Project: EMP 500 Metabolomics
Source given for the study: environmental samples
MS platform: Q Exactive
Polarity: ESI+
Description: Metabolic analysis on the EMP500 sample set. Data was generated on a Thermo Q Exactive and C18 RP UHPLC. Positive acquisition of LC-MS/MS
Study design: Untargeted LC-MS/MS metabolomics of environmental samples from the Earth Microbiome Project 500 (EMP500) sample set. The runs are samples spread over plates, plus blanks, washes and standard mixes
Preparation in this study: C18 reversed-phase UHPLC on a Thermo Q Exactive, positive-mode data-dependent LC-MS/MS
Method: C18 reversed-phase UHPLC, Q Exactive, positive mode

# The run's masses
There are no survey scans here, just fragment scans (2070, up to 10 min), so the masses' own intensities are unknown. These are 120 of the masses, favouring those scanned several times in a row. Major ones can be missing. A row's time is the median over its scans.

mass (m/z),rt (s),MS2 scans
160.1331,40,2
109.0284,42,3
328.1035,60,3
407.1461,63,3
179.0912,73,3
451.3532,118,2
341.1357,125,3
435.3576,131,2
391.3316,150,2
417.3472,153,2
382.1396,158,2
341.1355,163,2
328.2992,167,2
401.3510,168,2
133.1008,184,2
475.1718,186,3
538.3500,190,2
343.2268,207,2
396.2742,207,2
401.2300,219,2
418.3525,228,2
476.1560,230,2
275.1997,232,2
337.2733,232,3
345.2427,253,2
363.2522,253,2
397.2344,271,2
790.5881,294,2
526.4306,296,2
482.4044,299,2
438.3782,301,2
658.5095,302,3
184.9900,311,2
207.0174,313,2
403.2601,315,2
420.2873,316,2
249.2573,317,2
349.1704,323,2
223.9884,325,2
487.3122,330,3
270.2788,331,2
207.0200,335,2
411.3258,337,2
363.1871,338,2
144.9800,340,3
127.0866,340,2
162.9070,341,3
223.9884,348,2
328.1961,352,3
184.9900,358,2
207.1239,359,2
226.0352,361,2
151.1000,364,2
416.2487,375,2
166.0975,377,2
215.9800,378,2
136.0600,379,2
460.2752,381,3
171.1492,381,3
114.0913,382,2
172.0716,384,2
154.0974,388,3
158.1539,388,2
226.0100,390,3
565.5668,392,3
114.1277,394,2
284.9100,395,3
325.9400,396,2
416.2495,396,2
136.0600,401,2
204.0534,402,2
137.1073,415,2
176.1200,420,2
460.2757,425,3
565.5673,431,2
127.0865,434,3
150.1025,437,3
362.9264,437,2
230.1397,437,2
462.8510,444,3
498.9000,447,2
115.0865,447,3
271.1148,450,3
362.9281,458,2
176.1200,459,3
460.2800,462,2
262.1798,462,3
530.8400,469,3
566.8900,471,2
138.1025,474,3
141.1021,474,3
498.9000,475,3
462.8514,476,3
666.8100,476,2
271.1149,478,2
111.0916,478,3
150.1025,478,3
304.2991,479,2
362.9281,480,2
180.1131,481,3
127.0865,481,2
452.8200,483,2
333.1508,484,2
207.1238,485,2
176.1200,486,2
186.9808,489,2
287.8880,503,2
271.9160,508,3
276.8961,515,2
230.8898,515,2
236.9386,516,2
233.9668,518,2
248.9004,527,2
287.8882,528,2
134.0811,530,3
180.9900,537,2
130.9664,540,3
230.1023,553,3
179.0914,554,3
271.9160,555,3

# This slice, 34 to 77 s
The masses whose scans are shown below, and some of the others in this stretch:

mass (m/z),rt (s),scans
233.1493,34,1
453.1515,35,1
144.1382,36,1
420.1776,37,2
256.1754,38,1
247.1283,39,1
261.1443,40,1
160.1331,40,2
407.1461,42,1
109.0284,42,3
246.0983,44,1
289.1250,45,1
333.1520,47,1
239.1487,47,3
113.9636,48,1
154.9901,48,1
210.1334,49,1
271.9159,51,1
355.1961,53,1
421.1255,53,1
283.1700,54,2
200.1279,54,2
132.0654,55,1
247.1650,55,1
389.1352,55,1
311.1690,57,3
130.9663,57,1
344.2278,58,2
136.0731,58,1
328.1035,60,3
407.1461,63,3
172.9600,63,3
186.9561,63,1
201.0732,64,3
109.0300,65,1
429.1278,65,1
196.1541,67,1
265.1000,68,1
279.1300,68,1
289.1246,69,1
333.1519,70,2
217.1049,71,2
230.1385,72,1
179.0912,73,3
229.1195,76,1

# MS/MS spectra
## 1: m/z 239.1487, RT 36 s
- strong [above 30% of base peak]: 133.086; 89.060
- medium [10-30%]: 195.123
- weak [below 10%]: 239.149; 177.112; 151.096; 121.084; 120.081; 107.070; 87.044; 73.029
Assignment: The ion is C10H23O6+. May be an in-source fragment.
Peaks: 73.029 C3H5O2+; 89.060 C4H9O2+; 107.070 C4H11O3+; 133.086 C6H13O3+; 195.123 C8H19O5+; 239.149 precursor

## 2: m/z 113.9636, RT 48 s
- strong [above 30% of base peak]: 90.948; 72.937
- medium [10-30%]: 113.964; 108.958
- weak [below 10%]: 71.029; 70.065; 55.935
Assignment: Likely iron adduct ion: FeC2H4NO+.

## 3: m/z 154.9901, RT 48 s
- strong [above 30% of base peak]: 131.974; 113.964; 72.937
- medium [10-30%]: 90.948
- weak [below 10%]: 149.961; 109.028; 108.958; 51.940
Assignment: Reads as inorganic or metal-containing ion.

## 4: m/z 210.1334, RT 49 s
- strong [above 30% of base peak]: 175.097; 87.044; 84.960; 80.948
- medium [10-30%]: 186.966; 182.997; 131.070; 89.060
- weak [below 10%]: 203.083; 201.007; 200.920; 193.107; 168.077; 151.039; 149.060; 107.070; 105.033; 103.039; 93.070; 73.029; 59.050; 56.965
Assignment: Likely formula C8H16O5 ([M+NH4]+, ion C8H20NO5+).
Ranked candidates for C8H16O5 [M+NH4]+: 9% 2-[2-[2-(2-hydroxyethoxy)ethoxy]ethoxy]acetaldehyde, O=CCOCCOCCOCCO; 9% 2-(2-hydroxyethoxy)ethyl 4-hydroxybutanoate, O=C(CCCO)OCCOCCO; 82% not listed
Peaks: 59.050 C3H7O+; 73.029 C3H5O2+; 87.044 C4H7O2+; 89.060 C4H9O2+; 107.070 C4H11O3+; 131.070 C6H11O3+; 175.097 C8H15O4+

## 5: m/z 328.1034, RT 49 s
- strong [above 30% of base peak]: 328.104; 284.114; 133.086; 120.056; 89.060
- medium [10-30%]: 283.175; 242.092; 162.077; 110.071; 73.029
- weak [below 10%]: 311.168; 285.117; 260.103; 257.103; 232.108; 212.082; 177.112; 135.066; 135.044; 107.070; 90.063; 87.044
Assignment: Likely formula C15H13N5O4 ([M+H]+, ion C15H14N5O4+).
Peaks: 73.029 C3H5O2+; 110.071 C5H8N3+; 120.056 C6H6N3+; 135.044 C8H7O2+; 135.066 C6H7N4+; 162.077 C7H8N5+; 212.082 C12H10N3O+; 232.108 C12H14N3O2+; 242.092 C13H12N3O2+; 257.103 C13H13N4O2+; 260.103 C13H14N3O3+; 284.114 C14H14N5O2+; 328.104 precursor

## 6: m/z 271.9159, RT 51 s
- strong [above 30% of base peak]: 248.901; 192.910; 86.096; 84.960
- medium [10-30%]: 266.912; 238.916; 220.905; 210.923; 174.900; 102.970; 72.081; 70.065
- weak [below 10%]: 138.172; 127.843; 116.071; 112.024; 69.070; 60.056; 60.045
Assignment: Reads as inorganic or metal-containing ion.

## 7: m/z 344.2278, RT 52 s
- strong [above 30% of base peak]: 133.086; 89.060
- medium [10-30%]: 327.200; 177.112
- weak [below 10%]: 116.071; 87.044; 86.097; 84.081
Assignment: C14H30O8, seen as [M+NH4]+; assigned to heptaethylene glycol, OCCOCCOCCOCCOCCOCCOCCO.
Ranked candidates for C14H30O8 [M+NH4]+: 95% heptaethylene glycol, OCCOCCOCCOCCOCCOCCOCCO; 5% not listed
Peaks: 89.060 C4H9O2+ (piece *CCOCCO); 133.086 C6H13O3+ (piece *CCOCCOCCO); 177.112 C8H17O4+ (piece *CCOCCOCCOCCO); 327.200 C14H31O8+

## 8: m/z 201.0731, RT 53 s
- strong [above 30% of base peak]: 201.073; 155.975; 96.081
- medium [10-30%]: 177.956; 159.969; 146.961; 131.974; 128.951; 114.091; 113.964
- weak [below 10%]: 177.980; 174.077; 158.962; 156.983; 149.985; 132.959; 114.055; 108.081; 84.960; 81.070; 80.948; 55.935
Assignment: Reads as inorganic or metal-containing ion. This scan alone may not settle the call.

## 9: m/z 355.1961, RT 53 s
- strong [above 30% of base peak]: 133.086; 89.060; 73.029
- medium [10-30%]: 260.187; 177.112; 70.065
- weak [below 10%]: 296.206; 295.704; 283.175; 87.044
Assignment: Low-mass fragments fit 133.086 C6H13O3+, 89.060 C4H9O2+, 73.029 C3H5O2+, 70.065 C4H8N+. Often a marker: 133.086 (polyethylene glycol unit), 89.060 (polyethylene glycol unit); isomers are possible.

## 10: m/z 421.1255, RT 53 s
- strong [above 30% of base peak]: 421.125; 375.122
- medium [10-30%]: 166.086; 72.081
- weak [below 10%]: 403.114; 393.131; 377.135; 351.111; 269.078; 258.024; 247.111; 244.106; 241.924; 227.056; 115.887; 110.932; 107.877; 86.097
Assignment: Neutral losses: H2O to 403.114, CO to 393.131, CO2 to 377.135. Low-mass fragments fit 86.097 C5H12N+, 72.081 C4H10N+.

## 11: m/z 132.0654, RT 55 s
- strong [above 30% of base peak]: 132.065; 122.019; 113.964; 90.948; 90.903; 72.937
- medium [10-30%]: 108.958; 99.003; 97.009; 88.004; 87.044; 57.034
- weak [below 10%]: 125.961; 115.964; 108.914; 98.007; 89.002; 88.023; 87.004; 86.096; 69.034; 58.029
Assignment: Tentative composition C5H10NO3+. Some main peaks are unassigned, so the spectrum may be mixed.

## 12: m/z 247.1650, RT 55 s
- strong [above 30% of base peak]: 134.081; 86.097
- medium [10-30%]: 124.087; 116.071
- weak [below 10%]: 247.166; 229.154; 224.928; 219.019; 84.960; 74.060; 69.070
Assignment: Likely formula C11H22N2O4 ([M+H]+, ion C11H23N2O4+).
Ranked candidates for C11H22N2O4 [M+H]+: 10% CCC(C)C(N)C(=O)NC(C(=O)OC)C(C)O (in silico); 90% not listed
Peaks: 74.060 C3H8NO+; 86.097 C5H12N+; 116.071 C5H10NO2+; 134.081 C5H12NO3+; 229.154 C11H21N2O3+; 247.166 precursor

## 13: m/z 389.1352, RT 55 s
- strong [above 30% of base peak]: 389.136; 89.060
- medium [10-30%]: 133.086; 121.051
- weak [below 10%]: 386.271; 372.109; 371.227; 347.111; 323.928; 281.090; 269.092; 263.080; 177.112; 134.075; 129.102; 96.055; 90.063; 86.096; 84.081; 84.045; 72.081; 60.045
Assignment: Low-mass fragments fit 133.086 C6H13O3+, 121.051 C5H5N4+, 96.055 C4H6N3+, 89.060 C4H9O2+, 86.096 C5H12N+, 84.081 C5H10N+, 84.045 C4H6NO+, 72.081 C4H10N+. Often a marker: 133.086 (polyethylene glycol unit), 89.060 (polyethylene glycol unit); isomers are possible.

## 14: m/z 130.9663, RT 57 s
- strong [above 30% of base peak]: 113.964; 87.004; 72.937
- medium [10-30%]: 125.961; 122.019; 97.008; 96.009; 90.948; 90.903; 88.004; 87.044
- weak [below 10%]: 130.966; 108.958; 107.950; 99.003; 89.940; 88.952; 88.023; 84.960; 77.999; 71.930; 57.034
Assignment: Likely iron adduct ion: FeC2H5NO2+.

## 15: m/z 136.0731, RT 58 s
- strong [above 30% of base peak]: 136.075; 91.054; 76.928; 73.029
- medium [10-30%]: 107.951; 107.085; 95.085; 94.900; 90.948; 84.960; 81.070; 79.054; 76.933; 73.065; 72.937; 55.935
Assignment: The ion is C6H11NNaO+. This ion alone may not settle the call.

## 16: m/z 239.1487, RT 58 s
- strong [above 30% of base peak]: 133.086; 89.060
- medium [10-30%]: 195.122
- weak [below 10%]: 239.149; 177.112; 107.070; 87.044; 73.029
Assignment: [M+H]+ of C10H22O6, probably pentaethylene glycol, OCCOCCOCCOCCOCCO.
Ranked candidates for C10H22O6 [M+H]+: 88% pentaethylene glycol, OCCOCCOCCOCCOCCO; 12% not listed
Peaks: 73.029 C3H5O2+; 89.060 C4H9O2+ (piece *CCOCCO); 133.086 C6H13O3+ (piece *CCOCCOCCO); 195.122 C8H19O5+; 239.149 precursor

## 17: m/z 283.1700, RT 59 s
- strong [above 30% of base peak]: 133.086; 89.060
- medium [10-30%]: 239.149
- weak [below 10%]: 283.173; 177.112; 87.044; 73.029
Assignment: Low-mass fragments fit 133.086 C6H13O3+, 89.060 C4H9O2+, 87.044 C4H7O2+, 73.029 C3H5O2+. Often a marker: 133.086 (polyethylene glycol unit), 89.060 (polyethylene glycol unit); isomers are possible.

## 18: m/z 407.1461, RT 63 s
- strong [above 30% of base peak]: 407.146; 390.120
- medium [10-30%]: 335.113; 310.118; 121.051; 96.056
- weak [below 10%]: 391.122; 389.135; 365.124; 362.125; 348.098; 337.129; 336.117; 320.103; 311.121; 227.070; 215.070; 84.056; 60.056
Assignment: Neutral losses: NH3 to 390.120. Ranked ion formulas (unconfirmed): C20H19N6O4+, score 0.59. If right, neutral C20H18N6O4, [M+H]+. Assuming C20H19N6O4+: peaks explained: 390.120 C20H16N5O4+, 389.135 C20H17N6O3+, 365.124 C19H17N4O4+, 362.125 C19H16N5O3+, 337.129 C18H17N4O3+, 335.113 C18H15N4O3+, 320.103 C18H14N3O3+, 310.118 C17H16N3O3+, 227.070 C14H11O3+, 215.070 C13H11O3+, 121.051 C5H5N4+, 96.056 C4H6N3+, 84.056 C3H6N3+.

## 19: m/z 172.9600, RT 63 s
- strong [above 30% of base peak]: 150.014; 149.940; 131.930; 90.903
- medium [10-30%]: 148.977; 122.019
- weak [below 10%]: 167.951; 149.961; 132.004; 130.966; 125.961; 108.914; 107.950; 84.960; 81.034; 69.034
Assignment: Reads as inorganic or metal-containing ion.

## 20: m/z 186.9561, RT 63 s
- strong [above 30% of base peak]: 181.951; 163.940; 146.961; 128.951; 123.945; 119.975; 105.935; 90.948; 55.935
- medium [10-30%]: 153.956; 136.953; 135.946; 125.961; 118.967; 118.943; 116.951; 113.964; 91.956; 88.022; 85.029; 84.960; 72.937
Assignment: Reads as inorganic or metal-containing ion.

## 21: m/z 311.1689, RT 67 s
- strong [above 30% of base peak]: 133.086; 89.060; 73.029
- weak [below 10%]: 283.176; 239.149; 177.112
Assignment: Likely formula C13H26O8 ([M+H]+, ion C13H27O8+).
Ranked candidates for C13H26O8 [M+H]+: 58% O=COCCOCCOCCOCCOCCOCCO; 3% O=C(O)CCOCCOCCOCCOCCOCCO; 39% not listed
Peaks: 73.029 C3H5O2+; 89.060 C4H9O2+; 133.086 C6H13O3+; 177.112 C8H17O4+; 239.149 C10H23O6+; 283.176 C12H27O7+

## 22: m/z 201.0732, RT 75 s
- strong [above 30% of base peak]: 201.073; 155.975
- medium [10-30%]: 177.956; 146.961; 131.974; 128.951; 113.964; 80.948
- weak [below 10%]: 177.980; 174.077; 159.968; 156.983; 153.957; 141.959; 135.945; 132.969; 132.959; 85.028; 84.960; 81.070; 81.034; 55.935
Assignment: Reads as inorganic or metal-containing ion.

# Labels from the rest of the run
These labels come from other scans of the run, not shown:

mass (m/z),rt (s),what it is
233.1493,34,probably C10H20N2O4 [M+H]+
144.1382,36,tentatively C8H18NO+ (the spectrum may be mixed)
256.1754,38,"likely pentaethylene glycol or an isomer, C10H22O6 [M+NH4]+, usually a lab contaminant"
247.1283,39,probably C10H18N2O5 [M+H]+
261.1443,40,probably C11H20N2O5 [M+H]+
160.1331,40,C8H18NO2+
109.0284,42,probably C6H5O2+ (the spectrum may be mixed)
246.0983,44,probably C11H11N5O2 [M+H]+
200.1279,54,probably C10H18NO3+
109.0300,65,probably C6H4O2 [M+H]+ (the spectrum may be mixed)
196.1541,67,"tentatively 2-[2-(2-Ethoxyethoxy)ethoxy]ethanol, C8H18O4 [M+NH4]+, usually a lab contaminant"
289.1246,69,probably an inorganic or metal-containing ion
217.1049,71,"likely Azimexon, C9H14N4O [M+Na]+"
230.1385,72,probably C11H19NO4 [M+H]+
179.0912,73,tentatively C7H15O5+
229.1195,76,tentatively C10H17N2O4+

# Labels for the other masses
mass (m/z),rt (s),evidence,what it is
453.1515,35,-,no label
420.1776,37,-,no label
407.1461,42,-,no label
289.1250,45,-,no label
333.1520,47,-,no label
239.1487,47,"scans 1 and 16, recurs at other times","likely pentaethylene glycol, C10H22O6 [M+H]+, usually a lab contaminant (perhaps background, or a peak's tail)"
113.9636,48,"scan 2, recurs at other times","probably an iron adduct ion (perhaps background, or a peak's tail)"
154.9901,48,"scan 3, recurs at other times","probably an inorganic or metal-containing ion (perhaps background, or a peak's tail)"
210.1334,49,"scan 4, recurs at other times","probably C8H16O5 [M+NH4]+ (perhaps background, or a peak's tail)"
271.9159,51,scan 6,probably an inorganic or metal-containing ion
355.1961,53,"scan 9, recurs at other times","no label (perhaps background, or a peak's tail)"
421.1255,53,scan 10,no label
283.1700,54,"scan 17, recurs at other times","no label (perhaps background, or a peak's tail)"
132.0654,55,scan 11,tentatively C5H10NO3+ (the spectrum may be mixed)
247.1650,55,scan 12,probably C11H22N2O4 [M+H]+
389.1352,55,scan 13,no label
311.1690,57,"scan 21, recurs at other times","probably C13H26O8 [M+H]+ (perhaps background, or a peak's tail)"
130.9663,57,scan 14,probably an iron adduct ion
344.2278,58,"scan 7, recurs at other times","heptaethylene glycol, C14H30O8 [M+NH4]+, usually a lab contaminant (perhaps background, or a peak's tail)"
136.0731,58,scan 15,probably C6H11NNaO+
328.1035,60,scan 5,probably C15H13N5O4 [M+H]+
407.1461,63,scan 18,no label
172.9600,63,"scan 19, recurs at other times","probably an inorganic or metal-containing ion (perhaps background, or a peak's tail)"
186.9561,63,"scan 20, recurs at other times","probably an inorganic or metal-containing ion (perhaps background, or a peak's tail)"
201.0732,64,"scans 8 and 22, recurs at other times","probably an inorganic or metal-containing ion (perhaps background, or a peak's tail)"
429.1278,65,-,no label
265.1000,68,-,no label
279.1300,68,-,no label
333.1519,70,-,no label